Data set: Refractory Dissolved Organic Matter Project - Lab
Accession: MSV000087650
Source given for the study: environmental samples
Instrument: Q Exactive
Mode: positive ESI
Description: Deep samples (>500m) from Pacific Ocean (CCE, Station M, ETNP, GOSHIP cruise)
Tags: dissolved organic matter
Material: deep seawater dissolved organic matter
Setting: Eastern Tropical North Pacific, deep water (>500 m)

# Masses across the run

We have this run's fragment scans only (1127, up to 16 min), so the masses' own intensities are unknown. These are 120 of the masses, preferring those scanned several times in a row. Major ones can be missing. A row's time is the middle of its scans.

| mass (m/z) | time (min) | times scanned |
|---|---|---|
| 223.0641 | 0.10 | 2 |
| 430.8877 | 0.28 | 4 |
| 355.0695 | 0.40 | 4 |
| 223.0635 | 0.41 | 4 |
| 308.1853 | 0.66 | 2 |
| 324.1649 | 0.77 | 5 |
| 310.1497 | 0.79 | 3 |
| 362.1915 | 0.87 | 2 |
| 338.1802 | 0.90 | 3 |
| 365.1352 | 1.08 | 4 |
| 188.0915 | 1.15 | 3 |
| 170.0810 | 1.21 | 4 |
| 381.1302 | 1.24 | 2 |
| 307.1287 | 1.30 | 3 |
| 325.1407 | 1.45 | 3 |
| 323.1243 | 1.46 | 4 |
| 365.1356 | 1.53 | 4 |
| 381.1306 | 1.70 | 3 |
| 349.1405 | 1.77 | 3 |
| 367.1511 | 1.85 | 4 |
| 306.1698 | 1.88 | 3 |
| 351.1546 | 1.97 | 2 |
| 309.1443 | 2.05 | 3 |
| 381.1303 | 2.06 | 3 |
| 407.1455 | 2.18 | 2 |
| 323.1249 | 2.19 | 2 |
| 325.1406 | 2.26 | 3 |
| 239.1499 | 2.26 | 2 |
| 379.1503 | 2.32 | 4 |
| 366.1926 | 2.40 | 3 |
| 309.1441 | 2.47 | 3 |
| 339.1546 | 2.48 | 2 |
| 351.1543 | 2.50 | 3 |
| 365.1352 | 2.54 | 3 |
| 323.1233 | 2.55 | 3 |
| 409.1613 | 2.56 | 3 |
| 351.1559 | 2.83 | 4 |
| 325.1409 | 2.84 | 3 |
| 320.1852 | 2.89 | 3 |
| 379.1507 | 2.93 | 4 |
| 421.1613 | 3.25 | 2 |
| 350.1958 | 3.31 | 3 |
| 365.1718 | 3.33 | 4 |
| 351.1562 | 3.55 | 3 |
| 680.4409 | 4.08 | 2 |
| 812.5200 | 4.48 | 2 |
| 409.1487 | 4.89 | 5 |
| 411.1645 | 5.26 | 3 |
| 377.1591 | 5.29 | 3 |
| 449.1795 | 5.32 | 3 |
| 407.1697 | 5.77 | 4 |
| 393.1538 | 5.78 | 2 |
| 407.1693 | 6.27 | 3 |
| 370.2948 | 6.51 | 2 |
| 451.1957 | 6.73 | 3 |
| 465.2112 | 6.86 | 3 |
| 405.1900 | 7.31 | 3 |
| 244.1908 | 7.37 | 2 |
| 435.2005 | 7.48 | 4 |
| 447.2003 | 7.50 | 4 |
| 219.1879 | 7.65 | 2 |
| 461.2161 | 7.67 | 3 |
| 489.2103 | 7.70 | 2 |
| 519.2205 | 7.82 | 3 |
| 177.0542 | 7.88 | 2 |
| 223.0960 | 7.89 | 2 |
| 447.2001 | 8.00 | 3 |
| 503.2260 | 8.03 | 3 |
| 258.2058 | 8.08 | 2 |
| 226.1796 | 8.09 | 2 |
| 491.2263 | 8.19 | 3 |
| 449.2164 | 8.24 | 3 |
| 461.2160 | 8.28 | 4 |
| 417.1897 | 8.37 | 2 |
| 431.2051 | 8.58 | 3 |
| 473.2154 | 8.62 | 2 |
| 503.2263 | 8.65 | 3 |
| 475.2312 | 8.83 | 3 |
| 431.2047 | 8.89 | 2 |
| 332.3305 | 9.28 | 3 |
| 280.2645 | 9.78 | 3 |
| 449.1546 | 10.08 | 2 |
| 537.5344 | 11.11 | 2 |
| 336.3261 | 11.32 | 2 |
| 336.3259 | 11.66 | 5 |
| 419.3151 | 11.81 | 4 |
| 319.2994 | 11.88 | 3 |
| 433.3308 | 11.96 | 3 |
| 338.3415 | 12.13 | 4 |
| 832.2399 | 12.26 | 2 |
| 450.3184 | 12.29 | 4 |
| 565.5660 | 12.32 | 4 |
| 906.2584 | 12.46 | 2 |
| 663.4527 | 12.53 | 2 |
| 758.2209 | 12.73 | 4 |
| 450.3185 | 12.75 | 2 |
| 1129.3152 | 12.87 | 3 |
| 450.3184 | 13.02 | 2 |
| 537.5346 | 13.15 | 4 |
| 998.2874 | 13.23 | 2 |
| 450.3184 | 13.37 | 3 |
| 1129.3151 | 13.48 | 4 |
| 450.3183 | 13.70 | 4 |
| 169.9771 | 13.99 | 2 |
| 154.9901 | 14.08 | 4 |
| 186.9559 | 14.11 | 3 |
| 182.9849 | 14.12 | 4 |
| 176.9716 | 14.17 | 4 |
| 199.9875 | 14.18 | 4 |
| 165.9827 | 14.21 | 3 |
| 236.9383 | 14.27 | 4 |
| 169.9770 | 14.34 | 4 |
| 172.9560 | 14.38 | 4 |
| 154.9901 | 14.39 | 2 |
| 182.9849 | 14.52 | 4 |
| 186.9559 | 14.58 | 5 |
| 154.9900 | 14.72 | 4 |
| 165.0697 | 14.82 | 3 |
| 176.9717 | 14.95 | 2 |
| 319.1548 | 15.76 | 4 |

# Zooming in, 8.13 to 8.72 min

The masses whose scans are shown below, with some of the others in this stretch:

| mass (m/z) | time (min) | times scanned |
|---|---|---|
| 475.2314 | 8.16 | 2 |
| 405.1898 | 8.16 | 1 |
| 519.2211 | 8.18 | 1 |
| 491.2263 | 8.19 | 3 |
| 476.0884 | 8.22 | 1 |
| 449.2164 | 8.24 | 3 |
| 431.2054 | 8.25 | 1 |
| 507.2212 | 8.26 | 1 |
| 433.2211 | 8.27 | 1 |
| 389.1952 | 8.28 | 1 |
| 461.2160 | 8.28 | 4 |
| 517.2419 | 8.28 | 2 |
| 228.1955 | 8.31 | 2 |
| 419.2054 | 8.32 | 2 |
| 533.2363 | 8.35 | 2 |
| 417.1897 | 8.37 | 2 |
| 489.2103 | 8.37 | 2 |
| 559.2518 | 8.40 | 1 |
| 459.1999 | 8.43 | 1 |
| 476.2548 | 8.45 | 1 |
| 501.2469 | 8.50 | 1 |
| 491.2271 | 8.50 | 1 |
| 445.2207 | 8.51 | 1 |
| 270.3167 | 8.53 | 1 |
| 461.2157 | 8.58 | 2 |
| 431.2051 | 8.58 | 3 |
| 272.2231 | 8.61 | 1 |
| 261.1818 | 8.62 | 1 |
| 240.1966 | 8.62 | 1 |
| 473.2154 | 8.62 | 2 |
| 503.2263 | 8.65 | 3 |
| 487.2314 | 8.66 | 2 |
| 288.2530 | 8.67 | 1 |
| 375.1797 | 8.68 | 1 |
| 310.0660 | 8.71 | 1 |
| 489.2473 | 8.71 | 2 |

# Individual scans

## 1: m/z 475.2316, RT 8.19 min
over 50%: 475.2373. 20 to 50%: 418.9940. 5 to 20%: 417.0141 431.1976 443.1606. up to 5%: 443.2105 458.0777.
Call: Composition C26H35O8+; not identified further. This scan alone may not settle the call.

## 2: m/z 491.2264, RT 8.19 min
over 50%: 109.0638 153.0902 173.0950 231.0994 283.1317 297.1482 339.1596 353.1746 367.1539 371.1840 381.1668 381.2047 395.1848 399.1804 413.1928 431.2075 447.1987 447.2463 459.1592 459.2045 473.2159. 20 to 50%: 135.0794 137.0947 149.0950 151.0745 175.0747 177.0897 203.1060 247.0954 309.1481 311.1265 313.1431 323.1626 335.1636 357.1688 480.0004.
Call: Best ion formula, uncertain: C26H35O9+. (p = 0.90).
Fragment ions:
  473.2159 C26H33O8+
  447.1987 C24H31O8+
  413.1928 C24H29O6+
  395.1848 C24H27O5+
  381.2047 C24H29O4+
  381.1668 C23H25O5+
  371.1840 C22H27O5+
  357.1688 C21H25O5+
  323.1626 C21H23O3+
  313.1431 C19H21O4+
  311.1265 C19H19O4+
  309.1481 C20H21O3+
  297.1482 C19H21O3+
  283.1317 C18H19O3+
  247.0954 C14H15O4+
  203.1060 C13H15O2+
  177.0897 C11H13O2+
  175.0747 C11H11O2+
  173.0950 C12H13O+
  153.0902 C9H13O2+
  151.0745 C9H11O2+
  149.0950 C10H13O+
  137.0947 C9H13O+
  135.0794 C9H11O+
  109.0638 C7H9O+

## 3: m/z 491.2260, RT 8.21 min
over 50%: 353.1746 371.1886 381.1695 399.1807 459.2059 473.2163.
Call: Composition C26H35O9+; not identified further. This scan alone may not settle the call.

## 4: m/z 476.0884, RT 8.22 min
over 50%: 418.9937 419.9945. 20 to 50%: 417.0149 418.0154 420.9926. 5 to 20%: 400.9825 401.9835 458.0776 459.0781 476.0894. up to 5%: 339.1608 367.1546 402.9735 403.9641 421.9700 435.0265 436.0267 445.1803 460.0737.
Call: Neutral losses: H2O to 458.0776, C3H9N to 417.0149.

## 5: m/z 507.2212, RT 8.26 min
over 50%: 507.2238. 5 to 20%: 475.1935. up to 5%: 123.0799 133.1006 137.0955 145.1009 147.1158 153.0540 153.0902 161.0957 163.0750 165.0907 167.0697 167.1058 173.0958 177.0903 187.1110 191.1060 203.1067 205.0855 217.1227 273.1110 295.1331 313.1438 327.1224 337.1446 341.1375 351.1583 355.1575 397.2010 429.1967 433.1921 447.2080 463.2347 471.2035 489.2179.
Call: Neutral losses: CH4O to 475.1935. Fragments with one fitting formula: 167.0697 C9H11O3+, 165.0907 C10H13O2+, 153.0540 C8H9O3+, 147.1158 C11H15+, 145.1009 C11H13+, 137.0955 C9H13O+, 133.1006 C10H13+, 123.0799 C8H11O+.

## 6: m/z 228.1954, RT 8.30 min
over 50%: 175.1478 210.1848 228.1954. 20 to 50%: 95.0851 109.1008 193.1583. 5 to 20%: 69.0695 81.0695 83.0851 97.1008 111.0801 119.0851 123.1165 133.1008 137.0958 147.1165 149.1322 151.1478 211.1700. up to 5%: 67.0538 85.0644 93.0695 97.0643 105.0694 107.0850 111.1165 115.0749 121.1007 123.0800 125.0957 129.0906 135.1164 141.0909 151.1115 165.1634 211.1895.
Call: Composition C13H26NO2+; not identified further. (p = 1.00). Likely class: Fatty Acyls.
Fragment ions:
  228.1954 C13H26NO2+ precursor
  210.1848 C13H24NO+
  193.1583 C13H21O+
  175.1478 C13H19+
  151.1478 C11H19+
  151.1115 C10H15O+
  149.1322 C11H17+
  147.1165 C11H15+
  135.1164 C10H15+
  133.1008 C10H13+
  123.1165 C9H15+
  119.0851 C9H11+
  111.1165 C8H15+
  111.0801 C7H11O+
  109.1008 C8H13+
  97.1008 C7H13+
  97.0643 C6H9O+
  95.0851 C7H11+
  93.0695 C7H9+
  83.0851 C6H11+
  81.0695 C6H9+
  69.0695 C5H9+
  67.0538 C5H7+

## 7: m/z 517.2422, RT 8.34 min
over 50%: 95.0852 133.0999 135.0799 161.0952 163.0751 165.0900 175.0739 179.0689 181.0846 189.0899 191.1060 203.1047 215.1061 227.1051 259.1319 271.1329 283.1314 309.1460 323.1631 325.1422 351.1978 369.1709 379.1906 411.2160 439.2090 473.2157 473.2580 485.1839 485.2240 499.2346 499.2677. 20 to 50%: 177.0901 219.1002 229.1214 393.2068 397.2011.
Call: Composition C28H37O9+; not identified further. (p = 0.91).
Fragment ions:
  473.2157 C26H33O8+
  439.2090 C26H31O6+
  411.2160 C25H31O5+
  325.1422 C20H21O4+
  323.1631 C21H23O3+
  283.1314 C18H19O3+
  259.1319 C16H19O3+
  229.1214 C15H17O2+
  227.1051 C15H15O2+
  219.1002 C13H15O3+
  215.1061 C14H15O2+
  191.1060 C12H15O2+
  189.0899 C12H13O2+
  181.0846 C10H13O3+
  179.0689 C10H11O3+
  177.0901 C11H13O2+
  175.0739 C11H11O2+
  165.0900 C10H13O2+
  163.0751 C10H11O2+
  161.0952 C11H13O+
  135.0799 C9H11O+
  133.0999 C10H13+
  95.0852 C7H11+

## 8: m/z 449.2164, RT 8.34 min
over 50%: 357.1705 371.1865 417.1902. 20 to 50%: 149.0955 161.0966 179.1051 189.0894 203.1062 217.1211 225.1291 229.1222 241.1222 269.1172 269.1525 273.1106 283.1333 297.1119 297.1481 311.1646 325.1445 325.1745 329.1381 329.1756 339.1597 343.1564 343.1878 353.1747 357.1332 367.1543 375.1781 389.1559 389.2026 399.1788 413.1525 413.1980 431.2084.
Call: Neutral losses: CH4O to 417.1902, C6H12O6 to 269.1525. Fragments with one fitting formula: 149.0955 C10H13O+.

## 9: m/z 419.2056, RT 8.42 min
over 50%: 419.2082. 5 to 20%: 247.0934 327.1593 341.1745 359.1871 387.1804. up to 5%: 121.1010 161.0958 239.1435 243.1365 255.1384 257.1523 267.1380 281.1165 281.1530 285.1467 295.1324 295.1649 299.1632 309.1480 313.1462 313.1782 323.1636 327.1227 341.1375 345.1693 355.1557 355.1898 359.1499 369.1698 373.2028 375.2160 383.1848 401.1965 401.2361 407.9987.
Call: Neutral losses: CO2 to 375.2160, CH2O2 + H2O to 355.1898, C6H10O5 to 257.1523. Fragments with one fitting formula: 121.1010 C9H13+. Candidate ion formulas, none certain: C24H27N4O3+, score 0.12.

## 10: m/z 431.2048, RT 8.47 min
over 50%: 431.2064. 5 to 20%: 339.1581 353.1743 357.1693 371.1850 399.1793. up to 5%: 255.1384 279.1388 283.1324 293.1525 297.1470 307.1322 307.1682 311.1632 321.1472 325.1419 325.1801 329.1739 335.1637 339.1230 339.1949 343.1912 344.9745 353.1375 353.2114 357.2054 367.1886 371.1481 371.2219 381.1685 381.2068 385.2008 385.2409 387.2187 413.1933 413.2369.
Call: Best ion formula, uncertain: C24H31O7+. This scan alone may not settle the call. (p = 0.82).
Fragment ions:
  431.2064 C24H31O7+ precursor
  413.1933 C24H29O6+
  399.1793 C23H27O6+
  381.1685 C23H25O5+
  371.1850 C22H27O5+
  371.1481 C21H23O6+
  367.1886 C23H27O4+
  357.2054 C22H29O4+
  357.1693 C21H25O5+
  353.1743 C22H25O4+
  353.1375 C21H21O5+
  339.1949 C22H27O3+
  339.1581 C21H23O4+
  335.1637 C22H23O3+
  329.1739 C20H25O4+
  325.1419 C20H21O4+
  321.1472 C21H21O3+
  311.1632 C20H23O3+
  307.1682 C21H23O2+
  297.1470 C19H21O3+
  293.1525 C20H21O2+
  283.1324 C18H19O3+

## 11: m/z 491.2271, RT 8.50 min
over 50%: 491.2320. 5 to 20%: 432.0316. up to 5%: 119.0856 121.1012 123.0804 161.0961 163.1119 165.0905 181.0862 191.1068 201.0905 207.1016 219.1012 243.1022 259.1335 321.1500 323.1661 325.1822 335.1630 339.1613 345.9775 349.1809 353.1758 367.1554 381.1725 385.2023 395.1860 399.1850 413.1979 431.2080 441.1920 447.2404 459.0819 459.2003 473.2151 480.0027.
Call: Neutral losses: H2O to 473.2151, CH4O to 459.2003. Fragments with one fitting formula: 165.0905 C10H13O2+, 123.0804 C8H11O+, 121.1012 C9H13+, 119.0856 C9H11+.

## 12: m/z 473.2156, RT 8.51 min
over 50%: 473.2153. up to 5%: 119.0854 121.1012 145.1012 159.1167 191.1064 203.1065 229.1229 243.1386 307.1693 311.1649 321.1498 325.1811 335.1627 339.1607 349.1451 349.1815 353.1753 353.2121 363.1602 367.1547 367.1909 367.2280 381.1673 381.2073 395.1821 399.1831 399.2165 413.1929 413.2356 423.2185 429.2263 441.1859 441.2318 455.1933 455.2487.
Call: Best ion formula, uncertain: C26H33O8+. This scan alone may not settle the call.

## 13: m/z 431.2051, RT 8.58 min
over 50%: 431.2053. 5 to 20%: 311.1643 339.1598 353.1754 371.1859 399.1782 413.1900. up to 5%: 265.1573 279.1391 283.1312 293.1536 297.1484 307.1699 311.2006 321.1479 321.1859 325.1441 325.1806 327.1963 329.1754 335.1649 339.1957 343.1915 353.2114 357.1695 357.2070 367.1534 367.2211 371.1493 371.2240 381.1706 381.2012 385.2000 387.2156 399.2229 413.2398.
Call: Composition C24H31O7+; not identified further. This scan alone may not settle the call.

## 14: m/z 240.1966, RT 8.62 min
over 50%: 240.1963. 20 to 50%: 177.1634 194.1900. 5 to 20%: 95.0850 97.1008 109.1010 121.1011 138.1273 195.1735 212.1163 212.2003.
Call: Neutral losses: CO to 212.2003, CH2O2 to 194.1900. Fragments with one fitting formula: 138.1273 C9H16N+, 121.1011 C9H13+, 109.1010 C8H13+, 97.1008 C7H13+, 95.0850 C7H11+.

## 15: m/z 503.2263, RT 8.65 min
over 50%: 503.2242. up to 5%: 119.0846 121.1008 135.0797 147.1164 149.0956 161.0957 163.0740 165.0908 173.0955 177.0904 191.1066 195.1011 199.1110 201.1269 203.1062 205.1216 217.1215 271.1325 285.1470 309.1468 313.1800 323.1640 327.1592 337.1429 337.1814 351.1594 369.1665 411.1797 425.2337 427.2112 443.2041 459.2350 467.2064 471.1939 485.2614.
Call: Best ion formula, uncertain: C27H35O9+. (p = 0.56).
Fragment ions:
  503.2242 C27H35O9+ precursor
  459.2350 C26H35O7+
  443.2041 C25H31O7+
  427.2112 C25H31O6+
  411.1797 C24H27O6+
  337.1429 C21H21O4+
  309.1468 C20H21O3+
  285.1470 C18H21O3+
  271.1325 C17H19O3+
  217.1215 C14H17O2+
  205.1216 C13H17O2+
  203.1062 C13H15O2+
  201.1269 C14H17O+
  199.1110 C14H15O+
  195.1011 C11H15O3+
  191.1066 C12H15O2+
  177.0904 C11H13O2+
  173.0955 C12H13O+
  165.0908 C10H13O2+
  163.0740 C10H11O2+
  161.0957 C11H13O+
  149.0956 C10H13O+
  147.1164 C11H15+
  135.0797 C9H11O+
  121.1008 C9H13+
  119.0846 C9H11+

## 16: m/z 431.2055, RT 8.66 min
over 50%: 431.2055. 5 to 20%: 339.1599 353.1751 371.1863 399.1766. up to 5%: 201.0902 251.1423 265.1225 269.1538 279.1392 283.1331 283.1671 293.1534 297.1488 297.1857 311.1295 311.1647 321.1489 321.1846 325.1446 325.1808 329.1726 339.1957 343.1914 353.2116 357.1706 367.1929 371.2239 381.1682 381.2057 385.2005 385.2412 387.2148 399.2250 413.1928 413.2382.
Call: Best ion formula, uncertain: C24H31O7+. This scan alone may not settle the call.

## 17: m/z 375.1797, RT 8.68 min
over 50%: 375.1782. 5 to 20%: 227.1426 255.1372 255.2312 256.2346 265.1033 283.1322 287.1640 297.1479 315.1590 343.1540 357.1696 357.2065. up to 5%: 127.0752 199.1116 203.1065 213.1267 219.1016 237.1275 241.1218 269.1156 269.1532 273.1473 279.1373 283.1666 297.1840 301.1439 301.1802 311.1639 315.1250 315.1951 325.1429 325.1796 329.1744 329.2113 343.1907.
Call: Ion C21H27O6+, likely [M+H]+ of C21H26O6; structure open.

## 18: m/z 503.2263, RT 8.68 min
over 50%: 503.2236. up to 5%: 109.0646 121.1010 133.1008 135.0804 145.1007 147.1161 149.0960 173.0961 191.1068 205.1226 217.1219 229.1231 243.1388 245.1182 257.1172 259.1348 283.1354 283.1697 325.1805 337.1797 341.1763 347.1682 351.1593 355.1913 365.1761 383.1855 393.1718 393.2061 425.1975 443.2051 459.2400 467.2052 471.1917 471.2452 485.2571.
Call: Best ion formula, uncertain: C27H35O9+.

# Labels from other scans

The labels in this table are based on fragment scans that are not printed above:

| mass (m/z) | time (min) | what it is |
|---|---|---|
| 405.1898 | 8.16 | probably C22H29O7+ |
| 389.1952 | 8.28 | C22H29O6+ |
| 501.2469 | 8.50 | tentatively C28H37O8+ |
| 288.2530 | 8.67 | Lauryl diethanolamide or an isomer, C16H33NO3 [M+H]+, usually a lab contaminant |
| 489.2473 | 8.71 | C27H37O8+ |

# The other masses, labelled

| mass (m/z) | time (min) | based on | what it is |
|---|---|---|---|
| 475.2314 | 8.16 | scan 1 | probably C26H35O8+ |
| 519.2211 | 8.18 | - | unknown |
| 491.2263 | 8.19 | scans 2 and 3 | tentatively C26H35O9+ |
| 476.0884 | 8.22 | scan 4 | unknown |
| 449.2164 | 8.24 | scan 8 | unknown |
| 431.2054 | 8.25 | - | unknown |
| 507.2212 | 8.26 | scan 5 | unknown |
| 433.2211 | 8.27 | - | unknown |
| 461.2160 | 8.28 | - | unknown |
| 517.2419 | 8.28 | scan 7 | C28H37O9+ |
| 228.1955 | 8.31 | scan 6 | C13H26NO2+ |
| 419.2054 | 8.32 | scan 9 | unknown |
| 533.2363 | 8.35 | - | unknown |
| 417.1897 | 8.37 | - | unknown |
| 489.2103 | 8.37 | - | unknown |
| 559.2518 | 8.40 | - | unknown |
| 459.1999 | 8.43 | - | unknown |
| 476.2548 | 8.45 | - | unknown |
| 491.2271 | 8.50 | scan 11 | unknown |
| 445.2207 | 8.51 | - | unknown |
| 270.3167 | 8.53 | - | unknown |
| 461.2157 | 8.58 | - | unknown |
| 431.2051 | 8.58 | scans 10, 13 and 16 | tentatively C24H31O7+ |
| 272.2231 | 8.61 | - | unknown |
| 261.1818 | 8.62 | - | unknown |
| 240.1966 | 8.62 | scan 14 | unknown |
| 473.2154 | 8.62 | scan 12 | tentatively C26H33O8+ |
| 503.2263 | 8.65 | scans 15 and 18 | tentatively C27H35O9+ |
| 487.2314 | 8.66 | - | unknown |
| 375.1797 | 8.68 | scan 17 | probably C21H26O6 [M+H]+ |
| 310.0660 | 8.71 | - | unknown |